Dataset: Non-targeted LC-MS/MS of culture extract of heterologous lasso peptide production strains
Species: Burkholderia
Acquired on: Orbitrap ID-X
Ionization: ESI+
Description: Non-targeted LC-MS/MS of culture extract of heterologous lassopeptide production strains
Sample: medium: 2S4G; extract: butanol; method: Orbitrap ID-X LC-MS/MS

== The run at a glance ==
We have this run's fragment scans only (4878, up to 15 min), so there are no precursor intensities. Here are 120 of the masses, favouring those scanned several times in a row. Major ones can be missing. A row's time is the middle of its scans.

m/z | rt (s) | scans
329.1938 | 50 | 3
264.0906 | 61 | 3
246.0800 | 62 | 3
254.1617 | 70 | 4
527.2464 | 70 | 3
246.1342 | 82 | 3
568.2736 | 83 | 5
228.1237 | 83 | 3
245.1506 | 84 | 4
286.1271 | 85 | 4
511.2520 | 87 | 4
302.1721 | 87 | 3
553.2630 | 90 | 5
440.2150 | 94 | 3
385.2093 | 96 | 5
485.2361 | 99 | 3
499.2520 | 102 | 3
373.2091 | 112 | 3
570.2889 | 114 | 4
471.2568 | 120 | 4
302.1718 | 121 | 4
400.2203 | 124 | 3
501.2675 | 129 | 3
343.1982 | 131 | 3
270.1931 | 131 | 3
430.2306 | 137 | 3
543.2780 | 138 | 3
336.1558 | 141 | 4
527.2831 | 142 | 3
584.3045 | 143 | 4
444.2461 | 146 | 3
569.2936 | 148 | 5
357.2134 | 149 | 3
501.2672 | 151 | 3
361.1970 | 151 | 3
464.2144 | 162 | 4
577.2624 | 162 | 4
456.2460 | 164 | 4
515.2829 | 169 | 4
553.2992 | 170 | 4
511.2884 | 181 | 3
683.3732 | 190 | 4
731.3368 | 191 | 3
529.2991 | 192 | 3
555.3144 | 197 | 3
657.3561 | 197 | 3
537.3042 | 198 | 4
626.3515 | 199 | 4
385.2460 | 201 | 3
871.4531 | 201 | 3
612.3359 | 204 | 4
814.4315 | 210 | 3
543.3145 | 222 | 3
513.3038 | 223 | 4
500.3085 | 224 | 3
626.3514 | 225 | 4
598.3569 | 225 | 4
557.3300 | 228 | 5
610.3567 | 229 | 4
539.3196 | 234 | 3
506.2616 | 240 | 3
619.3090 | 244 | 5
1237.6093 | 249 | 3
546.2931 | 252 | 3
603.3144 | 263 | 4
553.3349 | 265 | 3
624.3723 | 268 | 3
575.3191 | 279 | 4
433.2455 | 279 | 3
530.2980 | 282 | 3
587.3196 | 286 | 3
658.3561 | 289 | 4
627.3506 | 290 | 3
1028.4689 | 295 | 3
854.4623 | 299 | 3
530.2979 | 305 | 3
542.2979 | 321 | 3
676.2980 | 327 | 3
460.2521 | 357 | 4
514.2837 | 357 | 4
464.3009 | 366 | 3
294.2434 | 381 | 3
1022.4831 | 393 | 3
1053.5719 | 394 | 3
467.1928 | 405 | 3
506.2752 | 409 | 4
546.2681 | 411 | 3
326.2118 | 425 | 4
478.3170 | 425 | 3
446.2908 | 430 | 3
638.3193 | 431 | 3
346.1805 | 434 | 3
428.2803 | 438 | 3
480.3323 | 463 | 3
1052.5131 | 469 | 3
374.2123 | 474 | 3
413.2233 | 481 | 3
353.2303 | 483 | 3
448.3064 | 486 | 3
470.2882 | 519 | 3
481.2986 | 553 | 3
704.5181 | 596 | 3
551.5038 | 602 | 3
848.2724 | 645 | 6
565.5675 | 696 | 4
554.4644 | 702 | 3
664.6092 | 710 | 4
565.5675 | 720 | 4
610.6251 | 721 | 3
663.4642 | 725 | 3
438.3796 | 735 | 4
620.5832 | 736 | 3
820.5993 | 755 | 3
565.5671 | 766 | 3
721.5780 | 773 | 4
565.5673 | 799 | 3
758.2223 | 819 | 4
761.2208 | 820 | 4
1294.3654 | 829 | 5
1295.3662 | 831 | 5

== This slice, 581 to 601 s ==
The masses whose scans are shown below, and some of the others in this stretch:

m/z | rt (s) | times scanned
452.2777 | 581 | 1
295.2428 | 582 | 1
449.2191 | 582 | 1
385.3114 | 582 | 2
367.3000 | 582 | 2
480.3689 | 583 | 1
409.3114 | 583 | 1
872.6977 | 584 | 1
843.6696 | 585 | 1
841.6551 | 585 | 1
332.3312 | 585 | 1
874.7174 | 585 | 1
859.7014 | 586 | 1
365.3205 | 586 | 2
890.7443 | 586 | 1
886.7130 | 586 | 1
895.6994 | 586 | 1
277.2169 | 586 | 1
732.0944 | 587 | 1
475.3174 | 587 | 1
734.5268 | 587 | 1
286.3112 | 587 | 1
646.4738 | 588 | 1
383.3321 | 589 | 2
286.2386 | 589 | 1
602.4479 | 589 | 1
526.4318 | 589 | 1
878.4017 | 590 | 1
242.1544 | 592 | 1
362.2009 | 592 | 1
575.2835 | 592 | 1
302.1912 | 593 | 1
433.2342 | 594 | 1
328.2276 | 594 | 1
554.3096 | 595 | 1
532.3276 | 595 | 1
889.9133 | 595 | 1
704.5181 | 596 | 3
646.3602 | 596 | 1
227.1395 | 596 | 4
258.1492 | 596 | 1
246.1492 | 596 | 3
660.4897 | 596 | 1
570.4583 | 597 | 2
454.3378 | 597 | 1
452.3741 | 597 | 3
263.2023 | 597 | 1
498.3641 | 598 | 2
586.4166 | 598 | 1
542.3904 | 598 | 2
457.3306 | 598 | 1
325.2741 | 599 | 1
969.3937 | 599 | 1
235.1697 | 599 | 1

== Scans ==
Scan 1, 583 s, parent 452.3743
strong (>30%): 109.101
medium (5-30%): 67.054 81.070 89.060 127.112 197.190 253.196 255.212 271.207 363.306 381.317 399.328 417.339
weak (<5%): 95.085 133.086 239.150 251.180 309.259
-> Likely formula C27H46O4 ([M+NH4]+, ion C27H50NO4+). Confidence 0.96. Class: Steroids and steroid derivatives.
Annotated peaks: 67.054 C5H7+; 81.070 C6H9+; 109.101 C8H13+; 127.112 C8H15O+; 197.190 C13H25O+; 363.306 C27H39+

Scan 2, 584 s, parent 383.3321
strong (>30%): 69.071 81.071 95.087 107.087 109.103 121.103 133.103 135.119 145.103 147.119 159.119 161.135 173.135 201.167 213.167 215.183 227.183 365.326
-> Ion formula probably C27H43O+. A better scan would help confirm this. Much of the strong signal is not assigned to this ion.

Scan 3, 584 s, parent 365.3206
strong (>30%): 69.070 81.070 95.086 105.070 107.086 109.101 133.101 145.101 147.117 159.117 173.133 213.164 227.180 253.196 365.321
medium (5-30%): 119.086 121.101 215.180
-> Composition C27H41+; not identified further. Confidence 0.99.
Annotated peaks: 69.070 C5H9+; 81.070 C6H9+; 95.086 C7H11+; 105.070 C8H9+; 107.086 C8H11+; 109.101 C8H13+; 119.086 C9H11+; 121.101 C9H13+; 133.101 C10H13+; 145.101 C11H13+; 147.117 C11H15+; 159.117 C12H15+; 173.133 C13H17+ loss of C14H24; 213.164 C16H21+ loss of C11H20; 215.180 C16H23+ loss of C11H18; 227.180 C17H23+ loss of C10H18; 253.196 C19H25+ loss of C8H16; 365.321 C27H41+ (precursor)

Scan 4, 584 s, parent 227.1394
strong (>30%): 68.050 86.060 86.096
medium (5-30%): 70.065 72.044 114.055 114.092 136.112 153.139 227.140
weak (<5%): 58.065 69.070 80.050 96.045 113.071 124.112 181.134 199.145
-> Level 2: cyclo(L-Leu-L-4-Hyp) | C11H18N2O3 | [M+H]+ | CC(C)CC1NC(=O)C2CC(O)CN2C1=O Regioisomers cannot be ruled out by MS2. Compound class: Carboxylic acids and derivatives.
Annotated peaks: 58.065 C3H8N+ loss of C8H11NO3; 68.050 C4H6N+ loss of C7H13NO3; 69.070 C5H9+ loss of C6H10N2O3; 70.065 C4H8N+ loss of C7H11NO3; 72.044 C3H6NO+ loss of C8H13NO2; 80.050 C5H6N+ loss of C6H13NO3; 86.060 C4H8NO+ loss of C7H11NO2; 86.096 C5H12N+ loss of C6H7NO3; 96.045 C5H6NO+ loss of C6H13NO2; 114.055 C5H8NO2+ loss of C6H11NO; 114.092 C6H12NO+ loss of C5H7NO2; 124.112 C8H14N+ loss of C3H5NO3; 136.112 C9H14N+ loss of C2H5NO3; 153.139 C9H17N2+ loss of C2H2O3; 181.134 C10H17N2O+ loss of CH2O2; 199.145 C10H19N2O2+ loss of CO; 227.140 C11H19N2O3+ (precursor)

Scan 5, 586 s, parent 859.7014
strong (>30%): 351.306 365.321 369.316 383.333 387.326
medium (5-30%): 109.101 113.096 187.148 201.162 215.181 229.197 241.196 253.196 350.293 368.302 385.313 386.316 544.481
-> Small ions: 113.096 C7H13O+, 109.101 C8H13+. No confident formula. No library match.

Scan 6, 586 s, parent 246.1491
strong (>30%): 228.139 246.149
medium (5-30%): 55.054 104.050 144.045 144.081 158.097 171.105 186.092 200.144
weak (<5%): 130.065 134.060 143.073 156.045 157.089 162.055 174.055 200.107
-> Likely formula C15H19NO2 ([M+H]+, ion C15H20NO2+). Confidence 0.98. Class: Indoles and derivatives.
Annotated peaks: 55.054 C4H7+ loss of C11H13NO2; 104.050 C7H6N+ loss of C8H14O2; 134.060 C8H8NO+ loss of C7H12O; 144.045 C9H6NO+ loss of C6H14O; 144.081 C10H10N+ loss of C5H10O2; 158.097 C11H12N+ loss of C4H8O2; 174.055 C10H8NO2+ loss of C5H12; 186.092 C12H12NO+ loss of C3H8O; 200.144 C14H18N+ loss of CH2O2; 228.139 C15H18NO+ loss of H2O; 246.149 C15H20NO2+ (precursor)

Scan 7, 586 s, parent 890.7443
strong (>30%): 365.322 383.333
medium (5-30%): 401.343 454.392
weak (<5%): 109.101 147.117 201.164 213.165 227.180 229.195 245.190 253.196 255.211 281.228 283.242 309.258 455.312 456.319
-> Composition C54H100NO8+; not identified further. This ion alone may not settle the call. Confidence 0.97.
Annotated peaks: 365.322 C27H41+

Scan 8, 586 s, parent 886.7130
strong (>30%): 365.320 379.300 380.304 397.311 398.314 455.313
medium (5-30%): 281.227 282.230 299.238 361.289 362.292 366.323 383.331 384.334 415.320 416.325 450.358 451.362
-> Ion formula probably C54H96NO8+. This ion alone may not settle the call. Confidence 0.57.
Annotated peaks: 281.227 C21H29+; 299.238 C21H31O+; 361.289 C27H37+; 365.320 C27H41+; 379.300 C27H39O+; 383.331 C27H43O+; 397.311 C27H41O2+; 415.320 C27H43O3+; 450.358 C27H48NO4+; 451.362 C24H51O7+

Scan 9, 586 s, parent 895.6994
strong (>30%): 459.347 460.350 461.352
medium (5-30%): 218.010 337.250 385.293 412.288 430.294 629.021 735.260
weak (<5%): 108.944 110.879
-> Composition C54H96NaO8+; not identified further.

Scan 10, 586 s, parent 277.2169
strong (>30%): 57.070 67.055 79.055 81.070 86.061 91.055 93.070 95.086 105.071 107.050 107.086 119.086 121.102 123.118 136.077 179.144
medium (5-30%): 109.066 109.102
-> Composition C18H29O2+; not identified further. Confidence 1.00.
Annotated peaks: 57.070 C4H9+; 67.055 C5H7+; 79.055 C6H7+ loss of C12H22O2; 81.070 C6H9+ loss of C12H20O2; 91.055 C7H7+ loss of C11H22O2; 93.070 C7H9+ loss of C11H20O2; 95.086 C7H11+ loss of C11H18O2; 105.071 C8H9+ loss of C10H20O2; 107.050 C7H7O+ loss of C11H22O; 107.086 C8H11+ loss of C10H18O2; 109.066 C7H9O+ loss of C11H20O; 109.102 C8H13+ loss of C10H16O2; 119.086 C9H11+ loss of C9H18O2; 121.102 C9H13+ loss of C9H16O2; 123.118 C9H15+ loss of C9H14O2

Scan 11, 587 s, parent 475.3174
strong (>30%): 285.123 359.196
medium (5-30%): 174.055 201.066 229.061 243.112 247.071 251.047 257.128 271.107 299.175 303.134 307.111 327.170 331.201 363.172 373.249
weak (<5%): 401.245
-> Candidate ion formulas, none certain: C27H43N2O5+ 0.32. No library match.

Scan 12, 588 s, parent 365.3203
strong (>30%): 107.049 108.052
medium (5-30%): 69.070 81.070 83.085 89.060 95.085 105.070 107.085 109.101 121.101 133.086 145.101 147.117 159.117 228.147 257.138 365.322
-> Composition C27H41+; not identified further. A better scan would help confirm this. Much of the strong signal is not assigned to this ion.

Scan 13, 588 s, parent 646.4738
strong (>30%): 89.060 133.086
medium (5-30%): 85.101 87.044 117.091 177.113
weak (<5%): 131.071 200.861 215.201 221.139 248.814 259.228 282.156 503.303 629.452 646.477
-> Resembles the [M+NH4]+ spectrum of Polidocanol (CCCCCCCCCCCCOCCOCCOCCOCCOCCOCCOCCOCCOCCO, m/z 600.4681); the precursor differs by +CH2O2. 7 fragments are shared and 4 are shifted. That gives C31H64O12 ([M+NH4]+). The formula is firmer than the structure.
Annotated peaks: 85.101 C6H13+; 87.044 C4H7O2+; 89.060 C4H9O2+; 117.091 C6H13O2+; 131.071 C6H11O3+; 133.086 C6H13O3+; 177.113 C8H17O4+; 215.201 C13H27O2+; 221.139 C10H21O5+; 646.477 C31H68NO12+ (precursor)

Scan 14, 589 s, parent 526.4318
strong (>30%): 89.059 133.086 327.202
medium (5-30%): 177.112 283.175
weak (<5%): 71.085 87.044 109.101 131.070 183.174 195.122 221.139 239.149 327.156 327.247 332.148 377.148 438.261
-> Likely formula C27H56O8 ([M+NH4]+, ion C27H60NO8+). Confidence 0.99. Class: Organooxygen compounds.
Annotated peaks: 239.149 C10H23O6+; 283.175 C12H27O7+; 327.202 C14H31O8+ loss of C13H29N
Structure candidates for C27H56O8 [M+NH4]+, most likely first: CCCCCCCCCCCCCOCCOCCOCCOCCOCCOCCOCCO (0.19); CCCCCCCCCCCC(C)OCCOCCOCCOCCOCCOCCOCCO (in silico) (0.10); something else (0.71)

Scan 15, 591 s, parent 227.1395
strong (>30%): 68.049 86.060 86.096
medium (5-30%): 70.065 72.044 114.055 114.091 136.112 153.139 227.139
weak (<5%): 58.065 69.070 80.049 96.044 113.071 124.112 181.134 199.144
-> [M+H]+ of cyclo(L-Leu-L-4-Hyp) (C11H18N2O3); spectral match. CC(C)CC1NC(=O)C2CC(O)CN2C1=O Stereochemistry is not determined.
Annotated peaks: 58.065 C3H8N+ loss of C8H11NO3; 68.049 C4H6N+ loss of C7H13NO3; 69.070 C5H9+ loss of C6H10N2O3; 70.065 C4H8N+ loss of C7H11NO3; 72.044 C3H6NO+ loss of C8H13NO2; 80.049 C5H6N+ loss of C6H13NO3; 86.060 C4H8NO+ loss of C7H11NO2; 86.096 C5H12N+ loss of C6H7NO3; 96.044 C5H6NO+ loss of C6H13NO2; 114.055 C5H8NO2+ loss of C6H11NO; 114.091 C6H12NO+ loss of C5H7NO2; 124.112 C8H14N+ loss of C3H5NO3; 136.112 C9H14N+ loss of C2H5NO3; 153.139 C9H17N2+ loss of C2H2O3; 181.134 C10H17N2O+ loss of CH2O2; 199.144 C10H19N2O2+ loss of CO; 227.139 C11H19N2O3+ (precursor)

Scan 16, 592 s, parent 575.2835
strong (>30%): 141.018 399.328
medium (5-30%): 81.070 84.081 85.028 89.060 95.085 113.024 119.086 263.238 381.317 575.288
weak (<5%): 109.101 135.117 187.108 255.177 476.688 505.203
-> Ion formula probably C29H44NaO10+.

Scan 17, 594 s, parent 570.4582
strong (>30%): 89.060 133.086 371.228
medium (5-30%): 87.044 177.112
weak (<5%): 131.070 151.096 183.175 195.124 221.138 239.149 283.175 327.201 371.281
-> Likely formula C29H60O9 ([M+NH4]+, ion C29H64NO9+). Confidence 0.96.
Annotated peaks: 87.044 C4H7O2+; 89.060 C4H9O2+; 133.086 C6H13O3+; 177.112 C8H17O4+; 283.175 C12H27O7+; 371.228 C16H35O9+ loss of C13H29N
Structure candidates for C29H60O9 [M+NH4]+, most likely first: CCCCCCCCCCCC(C)OCCOCCOCCOCCOCCOCCOCCOCCO (0.26); CCCCCCCCCCCCCOCCOCCOCCOCCOCCOCCOCCOCCO (0.14); CCCCCCCCCCC(CC)OCCOCCOCCOCCOCCOCCOCCOCCO (in silico) (0.04); CCCCCCC(CCCCCC)OCCOCCOCCOCCOCCOCCOCCOCCO (in silico) (0.03); something else (0.53)

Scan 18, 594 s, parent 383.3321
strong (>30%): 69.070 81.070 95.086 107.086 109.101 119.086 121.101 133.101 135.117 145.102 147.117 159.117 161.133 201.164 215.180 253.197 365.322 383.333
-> Composition C27H43O+; not identified further. Confidence 0.98. Class: Steroids and steroid derivatives.
Annotated peaks: 69.070 C5H9+; 81.070 C6H9+; 95.086 C7H11+; 107.086 C8H11+; 109.101 C8H13+; 119.086 C9H11+; 121.101 C9H13+; 133.101 C10H13+; 135.117 C10H15+; 145.102 C11H13+; 147.117 C11H15+; 159.117 C12H15+; 161.133 C12H17+; 201.164 C15H21+ loss of C12H22O; 215.180 C16H23+ loss of C11H20O; 383.333 C27H43O+ (precursor)

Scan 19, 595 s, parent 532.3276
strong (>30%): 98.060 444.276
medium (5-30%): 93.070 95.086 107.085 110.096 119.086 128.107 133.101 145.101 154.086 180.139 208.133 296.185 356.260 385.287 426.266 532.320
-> Composition C30H46NO7+; not identified further. Confidence 1.00.
Annotated peaks: 93.070 C7H9+; 95.086 C7H11+; 98.060 C5H8NO+; 107.085 C8H11+; 110.096 C7H12N+; 119.086 C9H11+; 128.107 C7H14NO+; 133.101 C10H13+; 145.101 C11H13+; 154.086 C8H12NO2+; 180.139 C11H18NO+; 208.133 C12H18NO2+; 296.185 C16H26NO4+; 356.260 C23H34NO2+ loss of C7H12O5; 444.276 C26H38NO5+ loss of C4H8O2

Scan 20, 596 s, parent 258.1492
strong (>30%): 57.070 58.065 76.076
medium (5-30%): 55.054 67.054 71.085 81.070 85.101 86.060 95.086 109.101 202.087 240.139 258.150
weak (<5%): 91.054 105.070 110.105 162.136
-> Composition C16H20NO2+; not identified further. Confidence 0.98.
Annotated peaks: 55.054 C4H7+; 57.070 C4H9+; 67.054 C5H7+ loss of C11H13NO2; 71.085 C5H11+ loss of C11H9NO2; 81.070 C6H9+ loss of C10H11NO2; 85.101 C6H13+ loss of C10H7NO2; 91.054 C7H7+ loss of C9H13NO2; 95.086 C7H11+ loss of C9H9NO2; 105.070 C8H9+ loss of C8H11NO2; 109.101 C8H13+ loss of C8H7NO2; 202.087 C12H12NO2+ loss of C4H8; 240.139 C16H18NO+ loss of H2O; 258.150 C16H20NO2+ (precursor)

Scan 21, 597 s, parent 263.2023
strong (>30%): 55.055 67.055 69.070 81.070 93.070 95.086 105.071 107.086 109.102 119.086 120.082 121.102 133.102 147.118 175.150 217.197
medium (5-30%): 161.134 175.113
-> Losses from the precursor: CH2O2 to 217.197. Small ions: 109.102 C8H13+, 107.086 C8H11+, 105.071 C8H9+, 95.086 C7H11+, 93.070 C7H9+, 81.070 C6H9+, 69.070 C5H9+, 67.055 C5H7+, 55.055 C4H7+. No confident formula. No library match.

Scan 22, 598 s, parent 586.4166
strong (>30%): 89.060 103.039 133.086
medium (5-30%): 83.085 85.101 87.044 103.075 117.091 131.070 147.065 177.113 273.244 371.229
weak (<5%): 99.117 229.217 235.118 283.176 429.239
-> Tentatively CCCCCCCCCCOCCOCCOCCOCCOCCOCCOCCOCCOCC(=O)O or a related isomer (C28H56O11, [M+NH4]+). Confidence 0.60.
Annotated peaks: 83.085 C6H11+; 85.101 C6H13+; 87.044 C4H7O2+; 89.060 C4H9O2+; 103.039 C4H7O3+; 103.075 C5H11O2+; 117.091 C6H13O2+; 131.070 C6H11O3+; 133.086 C6H13O3+; 147.065 C6H11O4+; 177.113 C8H17O4+; 229.217 C14H29O2+; 235.118 C10H19O6+; 273.244 C16H33O3+

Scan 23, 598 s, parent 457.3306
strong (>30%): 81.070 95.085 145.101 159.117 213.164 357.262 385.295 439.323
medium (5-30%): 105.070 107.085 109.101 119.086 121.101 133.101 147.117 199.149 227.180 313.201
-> This mass peaks at the same time as that of scan 1, and the two masses fit one molecule, C27H46O4, as [M+NH4]+ there and [M+Na]+ here. So this ion is probably C27H46NaO4+.
Annotated peaks: 81.070 C6H9+; 95.085 C7H11+; 105.070 C8H9+; 107.085 C8H11+; 109.101 C8H13+; 119.086 C9H11+; 121.101 C9H13+; 133.101 C10H13+; 145.101 C11H13+; 147.117 C11H15+; 159.117 C12H15+; 199.149 C15H19+; 213.164 C16H21+; 227.180 C17H23+

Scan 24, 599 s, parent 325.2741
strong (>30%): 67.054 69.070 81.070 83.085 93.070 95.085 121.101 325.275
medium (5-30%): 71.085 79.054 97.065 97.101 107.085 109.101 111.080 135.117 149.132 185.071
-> Composition C20H37O3+; not identified further. Confidence 1.00. Class: Glycerolipids.
Annotated peaks: 67.054 C5H7+; 69.070 C5H9+; 71.085 C5H11+; 79.054 C6H7+; 81.070 C6H9+; 83.085 C6H11+; 93.070 C7H9+; 95.085 C7H11+; 97.065 C6H9O+; 97.101 C7H13+; 107.085 C8H11+; 109.101 C8H13+; 111.080 C7H11O+; 121.101 C9H13+; 135.117 C10H15+ loss of C10H22O3; 149.132 C11H17+ loss of C9H20O3; 325.275 C20H37O3+ (precursor)

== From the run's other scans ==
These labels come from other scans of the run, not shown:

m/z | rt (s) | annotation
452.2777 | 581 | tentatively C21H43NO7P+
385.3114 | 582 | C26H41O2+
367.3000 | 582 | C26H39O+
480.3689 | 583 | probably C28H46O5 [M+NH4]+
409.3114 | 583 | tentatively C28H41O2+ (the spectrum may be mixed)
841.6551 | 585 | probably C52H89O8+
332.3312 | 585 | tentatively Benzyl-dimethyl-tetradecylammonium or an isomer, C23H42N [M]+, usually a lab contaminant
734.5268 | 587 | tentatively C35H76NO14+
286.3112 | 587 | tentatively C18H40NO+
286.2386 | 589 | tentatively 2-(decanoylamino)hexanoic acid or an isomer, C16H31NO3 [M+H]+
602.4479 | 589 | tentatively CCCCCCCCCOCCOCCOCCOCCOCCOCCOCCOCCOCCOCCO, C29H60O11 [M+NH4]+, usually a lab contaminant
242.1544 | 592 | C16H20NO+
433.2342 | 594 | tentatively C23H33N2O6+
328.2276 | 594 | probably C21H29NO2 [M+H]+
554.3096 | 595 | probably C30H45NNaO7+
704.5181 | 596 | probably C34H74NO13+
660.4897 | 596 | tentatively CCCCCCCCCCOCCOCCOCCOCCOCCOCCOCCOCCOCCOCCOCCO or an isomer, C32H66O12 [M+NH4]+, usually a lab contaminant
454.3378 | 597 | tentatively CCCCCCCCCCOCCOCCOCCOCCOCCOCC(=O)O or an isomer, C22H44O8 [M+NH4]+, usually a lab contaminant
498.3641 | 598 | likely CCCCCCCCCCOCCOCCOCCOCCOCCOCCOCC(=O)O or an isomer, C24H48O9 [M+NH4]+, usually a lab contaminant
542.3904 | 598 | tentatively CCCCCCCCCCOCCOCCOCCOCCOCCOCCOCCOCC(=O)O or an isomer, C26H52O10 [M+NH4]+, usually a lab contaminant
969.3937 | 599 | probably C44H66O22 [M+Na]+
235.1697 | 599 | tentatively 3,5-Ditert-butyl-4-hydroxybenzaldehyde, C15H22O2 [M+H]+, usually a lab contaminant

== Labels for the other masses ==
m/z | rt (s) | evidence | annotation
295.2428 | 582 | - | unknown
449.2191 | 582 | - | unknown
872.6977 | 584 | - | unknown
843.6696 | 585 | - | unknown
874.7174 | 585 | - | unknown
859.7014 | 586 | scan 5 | unknown
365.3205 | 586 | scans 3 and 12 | C27H41+
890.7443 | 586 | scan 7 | probably C54H100NO8+
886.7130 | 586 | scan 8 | tentatively C54H96NO8+
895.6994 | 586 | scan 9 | probably C54H96NaO8+
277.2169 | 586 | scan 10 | C18H29O2+
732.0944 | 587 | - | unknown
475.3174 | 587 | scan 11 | unknown
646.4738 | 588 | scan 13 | probably C31H64O12 [M+NH4]+
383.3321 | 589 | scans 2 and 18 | tentatively C27H43O+ (the spectrum may be mixed)
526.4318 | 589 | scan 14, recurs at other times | probably C27H56O8 [M+NH4]+ (perhaps background, or a peak's tail)
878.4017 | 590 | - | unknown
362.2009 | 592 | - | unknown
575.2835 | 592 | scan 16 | tentatively C29H44NaO10+
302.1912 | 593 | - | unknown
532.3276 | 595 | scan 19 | C30H46NO7+
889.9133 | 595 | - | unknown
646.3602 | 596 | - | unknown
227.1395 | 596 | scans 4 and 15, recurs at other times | putatively cyclo(L-Leu-L-4-Hyp) or an isomer, C11H18N2O3 [M+H]+ (perhaps background, or a peak's tail)
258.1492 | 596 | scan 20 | C16H20NO2+
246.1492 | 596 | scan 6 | probably C15H19NO2 [M+H]+
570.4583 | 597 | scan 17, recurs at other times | probably C29H60O9 [M+NH4]+ (perhaps background, or a peak's tail)
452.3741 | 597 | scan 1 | probably C27H46O4 [M+NH4]+
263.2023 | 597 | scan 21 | unknown
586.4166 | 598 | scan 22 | tentatively CCCCCCCCCCOCCOCCOCCOCCOCCOCCOCCOCCOCC(=O)O or an isomer, C28H56O11 [M+NH4]+, usually a lab contaminant
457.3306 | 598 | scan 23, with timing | probably [M+Na]+ of the molecule that gives 452.3741 (C27H46O4)
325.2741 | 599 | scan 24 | C20H37O3+

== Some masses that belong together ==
- At 597 s, 2 masses probably come from one molecule, C27H46O4: 452.3741 [M+NH4]+ and 457.3306 [M+Na]+.